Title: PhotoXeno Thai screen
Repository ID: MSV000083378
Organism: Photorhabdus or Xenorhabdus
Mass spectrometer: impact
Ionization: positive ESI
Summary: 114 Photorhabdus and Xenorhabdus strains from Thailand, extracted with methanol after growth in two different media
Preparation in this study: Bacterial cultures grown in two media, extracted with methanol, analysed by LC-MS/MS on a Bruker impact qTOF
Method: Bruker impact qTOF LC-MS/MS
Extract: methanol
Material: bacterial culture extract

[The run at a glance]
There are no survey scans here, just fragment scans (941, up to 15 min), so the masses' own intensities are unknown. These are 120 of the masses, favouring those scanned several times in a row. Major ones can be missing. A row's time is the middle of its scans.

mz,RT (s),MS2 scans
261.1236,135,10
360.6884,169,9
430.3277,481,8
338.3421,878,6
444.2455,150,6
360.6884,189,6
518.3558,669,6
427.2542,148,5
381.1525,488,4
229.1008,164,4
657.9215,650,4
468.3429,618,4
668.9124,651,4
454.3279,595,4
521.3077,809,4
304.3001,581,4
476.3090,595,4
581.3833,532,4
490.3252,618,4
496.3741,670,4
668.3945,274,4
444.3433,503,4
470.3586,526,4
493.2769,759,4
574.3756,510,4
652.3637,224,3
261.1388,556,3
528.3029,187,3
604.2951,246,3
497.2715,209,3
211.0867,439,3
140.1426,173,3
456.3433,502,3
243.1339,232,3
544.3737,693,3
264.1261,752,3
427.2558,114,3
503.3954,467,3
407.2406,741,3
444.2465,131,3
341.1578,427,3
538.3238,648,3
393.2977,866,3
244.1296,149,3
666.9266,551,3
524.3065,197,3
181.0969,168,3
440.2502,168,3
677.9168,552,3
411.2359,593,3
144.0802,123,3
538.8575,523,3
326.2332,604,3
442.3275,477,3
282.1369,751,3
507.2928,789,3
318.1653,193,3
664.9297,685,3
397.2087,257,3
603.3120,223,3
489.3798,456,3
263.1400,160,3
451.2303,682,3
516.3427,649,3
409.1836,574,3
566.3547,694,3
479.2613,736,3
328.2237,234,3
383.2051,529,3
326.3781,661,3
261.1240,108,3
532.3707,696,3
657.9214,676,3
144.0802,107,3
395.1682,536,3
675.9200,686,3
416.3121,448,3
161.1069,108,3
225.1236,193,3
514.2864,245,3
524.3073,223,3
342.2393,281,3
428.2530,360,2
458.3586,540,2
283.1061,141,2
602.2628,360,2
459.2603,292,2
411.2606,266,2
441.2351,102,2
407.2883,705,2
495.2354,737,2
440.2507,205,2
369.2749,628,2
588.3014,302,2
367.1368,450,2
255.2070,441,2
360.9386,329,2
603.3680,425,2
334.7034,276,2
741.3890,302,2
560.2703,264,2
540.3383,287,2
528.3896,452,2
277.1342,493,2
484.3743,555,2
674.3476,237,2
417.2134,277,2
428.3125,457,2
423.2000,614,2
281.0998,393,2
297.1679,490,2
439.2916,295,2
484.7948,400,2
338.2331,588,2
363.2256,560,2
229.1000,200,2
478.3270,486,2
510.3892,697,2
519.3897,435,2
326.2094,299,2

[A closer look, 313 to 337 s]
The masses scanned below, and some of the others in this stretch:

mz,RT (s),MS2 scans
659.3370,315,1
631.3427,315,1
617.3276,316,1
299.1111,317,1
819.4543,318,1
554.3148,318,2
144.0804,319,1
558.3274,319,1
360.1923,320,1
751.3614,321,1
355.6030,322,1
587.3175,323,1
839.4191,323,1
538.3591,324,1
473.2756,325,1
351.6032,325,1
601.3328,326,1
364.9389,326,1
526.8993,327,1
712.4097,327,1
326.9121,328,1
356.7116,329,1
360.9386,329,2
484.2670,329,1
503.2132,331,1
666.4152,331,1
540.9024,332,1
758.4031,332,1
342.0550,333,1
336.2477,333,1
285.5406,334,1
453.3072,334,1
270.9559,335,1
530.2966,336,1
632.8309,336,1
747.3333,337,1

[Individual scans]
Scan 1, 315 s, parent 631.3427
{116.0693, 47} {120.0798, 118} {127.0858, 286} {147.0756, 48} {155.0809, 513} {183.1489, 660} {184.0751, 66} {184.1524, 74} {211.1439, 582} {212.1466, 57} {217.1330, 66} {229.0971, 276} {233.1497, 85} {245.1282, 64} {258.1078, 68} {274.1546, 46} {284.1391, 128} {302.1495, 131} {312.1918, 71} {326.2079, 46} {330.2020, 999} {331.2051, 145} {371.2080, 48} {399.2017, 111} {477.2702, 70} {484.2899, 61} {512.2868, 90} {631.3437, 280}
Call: Likely formula C31H46N6O8 ([M+H]+, ion C31H47N6O8+). Likely class: Polypeptides. A better scan would help confirm this.
Fragment ions:
116.0693: C5H10NO2+
127.0858: C6H11N2O+
147.0756: C5H11N2O3+
155.0809: C7H11N2O2+
183.1489: C10H19N2O+
184.0751: C12H10NO+
211.1439: C11H19N2O2+
217.1330: C13H17N2O+
631.3437: C31H47N6O8+ (precursor)

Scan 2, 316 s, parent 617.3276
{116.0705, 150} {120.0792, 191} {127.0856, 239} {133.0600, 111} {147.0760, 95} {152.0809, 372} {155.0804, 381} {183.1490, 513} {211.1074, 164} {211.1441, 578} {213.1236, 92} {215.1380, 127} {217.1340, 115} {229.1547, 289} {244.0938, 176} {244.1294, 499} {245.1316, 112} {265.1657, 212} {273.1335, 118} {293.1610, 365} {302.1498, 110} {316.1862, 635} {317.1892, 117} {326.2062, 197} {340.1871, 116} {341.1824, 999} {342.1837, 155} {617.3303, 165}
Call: Likely formula C30H44N6O8 ([M+H]+, ion C30H45N6O8+). Likely class: Polypeptides. A better scan would help confirm this.
Fragment ions:
116.0705: C5H10NO2+
127.0856: C6H11N2O+
133.0600: C4H9N2O3+
147.0760: C5H11N2O3+
152.0809: C7H10N3O+
155.0804: C7H11N2O2+
183.1490: C10H19N2O+
211.1074: C10H15N2O3+
215.1380: C10H19N2O3+
217.1340: C13H17N2O+
244.0938: C14H14NO3+
617.3303: C30H45N6O8+ (precursor)

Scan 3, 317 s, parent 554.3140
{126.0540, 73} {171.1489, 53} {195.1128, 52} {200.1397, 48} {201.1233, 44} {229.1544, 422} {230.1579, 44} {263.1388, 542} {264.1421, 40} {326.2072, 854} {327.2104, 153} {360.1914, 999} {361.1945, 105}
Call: Likely formula C26H43N5O8 ([M+H]+, ion C26H44N5O8+). Likely class: Polypeptides. A better scan would help confirm this.
Fragment ions:
126.0540: C6H8NO2+
171.1489: C9H19N2O+
195.1128: C10H15N2O2+
201.1233: C9H17N2O3+
Chance of each structure for C26H43N5O8 [M+H]+:
CCC(C)C(NC(=O)C1CCCN1C(=O)C1CCCN1C(=O)C(NC(=O)C(N)CC(=O)O)C(C)CC)C(=O)O (in silico) (0.07)
CCC(C)C(NC(=O)C(N)CC(=O)O)C(=O)N1CCCC1C(=O)N1CCCC1C(=O)NC(CC(C)C)C(=O)O (in silico) (0.03)
not listed (0.90)

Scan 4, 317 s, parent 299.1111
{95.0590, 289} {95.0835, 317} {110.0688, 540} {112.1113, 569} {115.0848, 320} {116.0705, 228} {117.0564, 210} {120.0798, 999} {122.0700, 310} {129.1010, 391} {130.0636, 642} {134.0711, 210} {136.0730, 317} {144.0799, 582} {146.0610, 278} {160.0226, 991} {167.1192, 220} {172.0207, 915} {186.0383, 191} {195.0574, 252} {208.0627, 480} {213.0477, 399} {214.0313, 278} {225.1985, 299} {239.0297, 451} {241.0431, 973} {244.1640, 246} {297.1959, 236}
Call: Small ions: 116.0705 C5H10NO2+, 115.0848 C5H11N2O+, 112.1113 C7H14N+. No formula scored well. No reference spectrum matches.

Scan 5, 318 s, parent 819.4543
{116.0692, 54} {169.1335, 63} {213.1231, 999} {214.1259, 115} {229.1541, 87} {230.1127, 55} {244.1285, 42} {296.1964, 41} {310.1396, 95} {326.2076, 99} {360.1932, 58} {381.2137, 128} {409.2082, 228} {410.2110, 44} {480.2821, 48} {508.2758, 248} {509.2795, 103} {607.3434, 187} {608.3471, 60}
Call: Best ion formula, uncertain: C39H63N8O11+.
Fragment ions:
116.0692: C5H10NO2+
169.1335: C9H17N2O+
213.1231: C10H17N2O3+
229.1541: C11H21N2O3+

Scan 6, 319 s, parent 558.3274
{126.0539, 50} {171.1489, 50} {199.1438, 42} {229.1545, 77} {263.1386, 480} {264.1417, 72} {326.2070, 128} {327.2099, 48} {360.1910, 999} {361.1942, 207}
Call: [M+H]+ of C29H43N5O6; a weak lead is CC(C)C(N)C(=O)NC(C(=O)N1CCCC1C(=O)N1CCCC1C(=O)NC(Cc1ccccc1)C(=O)O)C(C)C or something close to it. Likely class: Polypeptides.
Fragment ions:
126.0539: C6H8NO2+
171.1489: C9H19N2O+
199.1438: C10H19N2O2+
360.1910: C19H26N3O4+ (C10H18N2O2 lost)

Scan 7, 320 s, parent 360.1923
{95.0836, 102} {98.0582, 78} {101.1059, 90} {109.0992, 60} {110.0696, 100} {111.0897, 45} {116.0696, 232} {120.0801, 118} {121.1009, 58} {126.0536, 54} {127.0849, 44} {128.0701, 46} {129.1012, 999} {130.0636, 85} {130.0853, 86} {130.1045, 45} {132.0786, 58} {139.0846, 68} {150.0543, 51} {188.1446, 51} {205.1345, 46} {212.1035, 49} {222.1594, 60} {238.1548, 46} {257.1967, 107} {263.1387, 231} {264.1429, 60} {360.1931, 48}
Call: Small ions: 121.1009 C9H13+, 116.0696 C5H10NO2+, 101.1059 C5H13N2+. Candidate ion formulas, none certain: C16H30N3O4S+ 0.12. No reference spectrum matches.

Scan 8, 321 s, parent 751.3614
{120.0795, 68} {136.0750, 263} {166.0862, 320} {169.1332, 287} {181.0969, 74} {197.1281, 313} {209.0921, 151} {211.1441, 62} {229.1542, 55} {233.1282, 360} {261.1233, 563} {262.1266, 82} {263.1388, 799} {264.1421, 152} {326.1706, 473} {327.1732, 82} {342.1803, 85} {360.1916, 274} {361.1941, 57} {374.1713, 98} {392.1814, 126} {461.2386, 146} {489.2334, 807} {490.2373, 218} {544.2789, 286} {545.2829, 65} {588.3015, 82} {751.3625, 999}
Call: [M+H]+ of C38H50N6O10; probably CC(C)C(NC(=O)C1CCCN1C(=O)C(N)Cc1ccc(O)cc1)C(=O)NC(CCC(=O)O)C(=O)N1CCCC1C(=O)NC(Cc1ccccc1)C(=O)O or a near isomer. Likely class: Carboxylic acids and derivatives.
Fragment ions:
136.0750: C8H10NO+
166.0862: C9H12NO2+
169.1332: C9H17N2O+
181.0969: C9H13N2O2+
197.1281: C10H17N2O2+
751.3625: C38H51N6O10+ (precursor)

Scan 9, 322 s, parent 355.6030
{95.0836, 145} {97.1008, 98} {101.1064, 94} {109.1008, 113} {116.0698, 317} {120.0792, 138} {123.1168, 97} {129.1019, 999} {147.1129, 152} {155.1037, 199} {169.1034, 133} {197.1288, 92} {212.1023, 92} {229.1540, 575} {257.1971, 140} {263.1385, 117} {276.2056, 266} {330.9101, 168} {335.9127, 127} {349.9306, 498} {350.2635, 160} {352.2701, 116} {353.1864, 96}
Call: Small ions: 123.1168 C9H15+, 116.0698 C5H10NO2+, 101.1064 C5H13N2+, 97.1008 C7H13+. No formula scored well. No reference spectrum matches.

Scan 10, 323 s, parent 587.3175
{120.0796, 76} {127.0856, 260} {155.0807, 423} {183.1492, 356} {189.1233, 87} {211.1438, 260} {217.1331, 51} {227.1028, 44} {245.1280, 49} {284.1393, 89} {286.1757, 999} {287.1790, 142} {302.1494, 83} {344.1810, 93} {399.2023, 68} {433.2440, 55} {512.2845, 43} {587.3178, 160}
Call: Likely formula C29H42N6O7 ([M+H]+, ion C29H43N6O7+). Likely class: Polypeptides.
Fragment ions:
127.0856: C6H11N2O+
155.0807: C7H11N2O2+
183.1492: C10H19N2O+
189.1233: C8H17N2O3+
211.1438: C11H19N2O2+
217.1331: C13H17N2O+
512.2845: C27H38N5O5+ (C2H5NO2 lost)
587.3178: C29H43N6O7+ (precursor)
Chance of each structure for C29H42N6O7 [M+H]+:
CC(C)CC(NC(=O)C1CCCN1C(=O)C(Cc1ccccc1)NC(=O)C1CCCN1C(=O)CN)C(=O)NCC(=O)O (in silico) (0.13)
CCC(C)C(NC(=O)C1CCCN1C(=O)C(Cc1ccccc1)NC(=O)C1CCCN1C(=O)CN)C(=O)NCC(=O)O (in silico) (0.06)
not listed (0.81)

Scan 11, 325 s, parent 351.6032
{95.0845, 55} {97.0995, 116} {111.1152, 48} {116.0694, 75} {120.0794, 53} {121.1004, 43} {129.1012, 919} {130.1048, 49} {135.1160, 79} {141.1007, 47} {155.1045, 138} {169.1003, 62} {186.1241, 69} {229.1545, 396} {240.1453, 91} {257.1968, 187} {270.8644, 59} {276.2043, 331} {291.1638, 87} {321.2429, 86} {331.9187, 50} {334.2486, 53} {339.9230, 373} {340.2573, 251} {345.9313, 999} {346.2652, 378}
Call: Small ions: 116.0694 C5H10NO2+, 97.0995 C7H13+. No formula scored well. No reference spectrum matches.

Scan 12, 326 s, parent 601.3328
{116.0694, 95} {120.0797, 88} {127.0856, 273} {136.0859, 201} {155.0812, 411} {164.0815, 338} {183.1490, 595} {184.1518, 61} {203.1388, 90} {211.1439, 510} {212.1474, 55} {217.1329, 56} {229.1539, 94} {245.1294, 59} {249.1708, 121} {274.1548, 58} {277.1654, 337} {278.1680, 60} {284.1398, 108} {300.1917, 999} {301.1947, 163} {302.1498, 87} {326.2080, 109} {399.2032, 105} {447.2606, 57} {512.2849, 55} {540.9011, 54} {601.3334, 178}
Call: Likely formula C30H44N6O7 ([M+H]+, ion C30H45N6O7+). Likely class: Polypeptides.
Fragment ions:
116.0694: C5H10NO2+
127.0856: C6H11N2O+
136.0859: C7H10N3+
155.0812: C7H11N2O2+
164.0815: C8H10N3O+
183.1490: C10H19N2O+
203.1388: C9H19N2O3+
211.1439: C11H19N2O2+
217.1329: C13H17N2O+
229.1539: C11H21N2O3+
249.1708: C13H21N4O+
399.2032: C21H27N4O4+
512.2849: C27H38N5O5+ (C3H7NO2 lost)
601.3334: C30H45N6O7+ (precursor)

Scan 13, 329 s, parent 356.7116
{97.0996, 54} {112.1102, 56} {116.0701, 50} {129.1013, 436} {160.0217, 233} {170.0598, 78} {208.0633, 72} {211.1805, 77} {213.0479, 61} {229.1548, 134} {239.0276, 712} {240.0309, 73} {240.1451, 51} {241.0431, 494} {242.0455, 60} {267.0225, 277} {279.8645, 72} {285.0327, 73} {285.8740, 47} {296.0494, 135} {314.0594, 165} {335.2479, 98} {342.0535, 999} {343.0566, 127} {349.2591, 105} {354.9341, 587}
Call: Small ions: 112.1102 C7H14N+, 97.0996 C7H13+. No formula scored well. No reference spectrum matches.

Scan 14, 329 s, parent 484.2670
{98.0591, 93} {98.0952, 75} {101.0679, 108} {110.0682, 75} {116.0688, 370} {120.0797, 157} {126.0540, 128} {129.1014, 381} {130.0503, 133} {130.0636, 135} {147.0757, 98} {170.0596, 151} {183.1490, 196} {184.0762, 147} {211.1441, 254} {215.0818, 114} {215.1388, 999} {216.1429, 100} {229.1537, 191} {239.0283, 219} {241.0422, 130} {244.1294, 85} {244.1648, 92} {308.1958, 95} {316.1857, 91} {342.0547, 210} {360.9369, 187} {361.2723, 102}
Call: Small ions: 116.0688 C5H10NO2+, 98.0952 C6H12N+. No formula scored well. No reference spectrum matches.

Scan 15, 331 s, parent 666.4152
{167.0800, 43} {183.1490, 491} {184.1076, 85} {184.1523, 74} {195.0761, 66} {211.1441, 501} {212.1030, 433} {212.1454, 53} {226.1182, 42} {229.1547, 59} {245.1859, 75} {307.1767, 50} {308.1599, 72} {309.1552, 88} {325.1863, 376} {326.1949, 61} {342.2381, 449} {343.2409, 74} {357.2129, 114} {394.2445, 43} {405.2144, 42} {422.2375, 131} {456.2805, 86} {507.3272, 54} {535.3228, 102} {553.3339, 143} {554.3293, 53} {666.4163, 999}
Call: Likely formula C32H55N7O8 ([M+H]+, ion C32H56N7O8+). A better scan would help confirm this.
Fragment ions:
167.0800: C8H11N2O2+
183.1490: C10H19N2O+
184.1076: C8H14N3O2+
195.0761: C9H11N2O3+
405.2144: C20H29N4O5+
666.4163: C32H56N7O8+ (precursor)

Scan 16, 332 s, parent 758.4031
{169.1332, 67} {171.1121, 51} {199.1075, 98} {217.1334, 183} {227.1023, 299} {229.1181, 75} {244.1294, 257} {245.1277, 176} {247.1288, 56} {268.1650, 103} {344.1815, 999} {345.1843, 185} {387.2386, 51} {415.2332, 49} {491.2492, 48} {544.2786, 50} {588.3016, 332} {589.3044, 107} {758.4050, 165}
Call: Likely formula C37H55N7O10 ([M+H]+, ion C37H56N7O10+). Likely class: Carboxylic acids and derivatives.
Fragment ions:
169.1332: C9H17N2O+
171.1121: C8H15N2O2+
199.1075: C9H15N2O3+
217.1334: C13H17N2O+
Chance of each structure for C37H55N7O10 [M+H]+:
CC(NC(=O)C(N)C(C)C)C(=O)N1CCCC1C(=O)NC(Cc1ccccc1)C(=O)N1CCCC1C(=O)NC(CCC(=O)O)C(=O)NC(C(=O)O)C(C)C (in silico) (0.22)
not listed (0.78)

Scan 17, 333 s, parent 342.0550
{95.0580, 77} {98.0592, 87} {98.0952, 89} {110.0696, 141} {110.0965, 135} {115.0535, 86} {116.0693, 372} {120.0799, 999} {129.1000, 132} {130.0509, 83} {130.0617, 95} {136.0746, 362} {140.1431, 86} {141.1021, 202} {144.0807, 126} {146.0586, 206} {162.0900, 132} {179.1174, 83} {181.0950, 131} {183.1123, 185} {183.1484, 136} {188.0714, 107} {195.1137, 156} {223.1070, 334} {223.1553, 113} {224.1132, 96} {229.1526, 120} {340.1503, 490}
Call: Best ion formula, uncertain: C16H12N3O4S+. A better scan would help confirm this.

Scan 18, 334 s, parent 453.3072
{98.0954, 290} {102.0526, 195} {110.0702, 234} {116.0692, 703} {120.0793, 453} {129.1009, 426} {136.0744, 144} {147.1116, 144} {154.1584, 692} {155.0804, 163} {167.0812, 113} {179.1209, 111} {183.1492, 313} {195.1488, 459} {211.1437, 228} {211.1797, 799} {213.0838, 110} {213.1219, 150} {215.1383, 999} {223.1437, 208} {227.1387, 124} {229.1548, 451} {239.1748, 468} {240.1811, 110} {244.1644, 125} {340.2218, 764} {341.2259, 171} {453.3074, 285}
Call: Best ion formula, uncertain: C23H41N4O5+. A better scan would help confirm this.
Fragment ions:
98.0954: C6H12N+
110.0702: C5H8N3+
116.0692: C5H10NO2+
136.0744: C8H10NO+
147.1116: C6H15N2O2+
154.1584: C10H20N+
155.0804: C7H11N2O2+
167.0812: C8H11N2O2+
183.1492: C10H19N2O+
195.1488: C11H19N2O+
211.1437: C11H19N2O2+
211.1797: C12H23N2O+
213.0838: C9H13N2O4+
213.1219: C10H17N2O3+
215.1383: C10H19N2O3+
223.1437: C12H19N2O2+
244.1644: C11H22N3O3+
453.3074: C23H41N4O5+ (precursor)

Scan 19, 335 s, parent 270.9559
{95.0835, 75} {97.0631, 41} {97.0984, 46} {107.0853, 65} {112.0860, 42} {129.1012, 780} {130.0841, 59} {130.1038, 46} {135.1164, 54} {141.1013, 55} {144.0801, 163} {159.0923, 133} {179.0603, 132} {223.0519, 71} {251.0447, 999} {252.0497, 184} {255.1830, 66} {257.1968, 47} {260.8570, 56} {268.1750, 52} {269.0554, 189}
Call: No formula scored well. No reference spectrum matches.

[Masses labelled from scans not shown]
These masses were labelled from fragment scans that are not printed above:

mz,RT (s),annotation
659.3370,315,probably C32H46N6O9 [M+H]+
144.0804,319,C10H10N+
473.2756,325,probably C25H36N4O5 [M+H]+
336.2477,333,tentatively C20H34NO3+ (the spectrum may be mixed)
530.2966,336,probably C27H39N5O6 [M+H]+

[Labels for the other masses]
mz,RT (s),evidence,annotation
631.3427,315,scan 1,probably C31H46N6O8 [M+H]+
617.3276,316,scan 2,probably C30H44N6O8 [M+H]+
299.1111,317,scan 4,unknown
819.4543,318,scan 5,tentatively C39H63N8O11+
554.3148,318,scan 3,probably C26H43N5O8 [M+H]+
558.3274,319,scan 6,"tentatively CC(C)C(N)C(=O)NC(C(=O)N1CCCC1C(=O)N1CCCC1C(=O)NC(Cc1ccccc1)C(=O)O)C(C)C or an isomer, C29H43N5O6 [M+H]+"
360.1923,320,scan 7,unknown
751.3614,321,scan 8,"likely CC(C)C(NC(=O)C1CCCN1C(=O)C(N)Cc1ccc(O)cc1)C(=O)NC(CCC(=O)O)C(=O)N1CCCC1C(=O)NC(Cc1ccccc1)C(=O)O or an isomer, C38H50N6O10 [M+H]+"
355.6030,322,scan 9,unknown
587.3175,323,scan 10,probably C29H42N6O7 [M+H]+
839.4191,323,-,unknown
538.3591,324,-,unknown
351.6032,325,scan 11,unknown
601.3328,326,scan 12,probably C30H44N6O7 [M+H]+
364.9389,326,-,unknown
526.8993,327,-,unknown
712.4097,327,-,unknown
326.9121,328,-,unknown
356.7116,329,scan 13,unknown
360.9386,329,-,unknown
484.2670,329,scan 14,unknown
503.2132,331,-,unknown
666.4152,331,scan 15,probably C32H55N7O8 [M+H]+
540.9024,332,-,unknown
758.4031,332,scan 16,probably C37H55N7O10 [M+H]+
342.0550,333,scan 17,tentatively C16H12N3O4S+
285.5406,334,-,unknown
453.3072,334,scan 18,tentatively C23H41N4O5+
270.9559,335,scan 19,unknown
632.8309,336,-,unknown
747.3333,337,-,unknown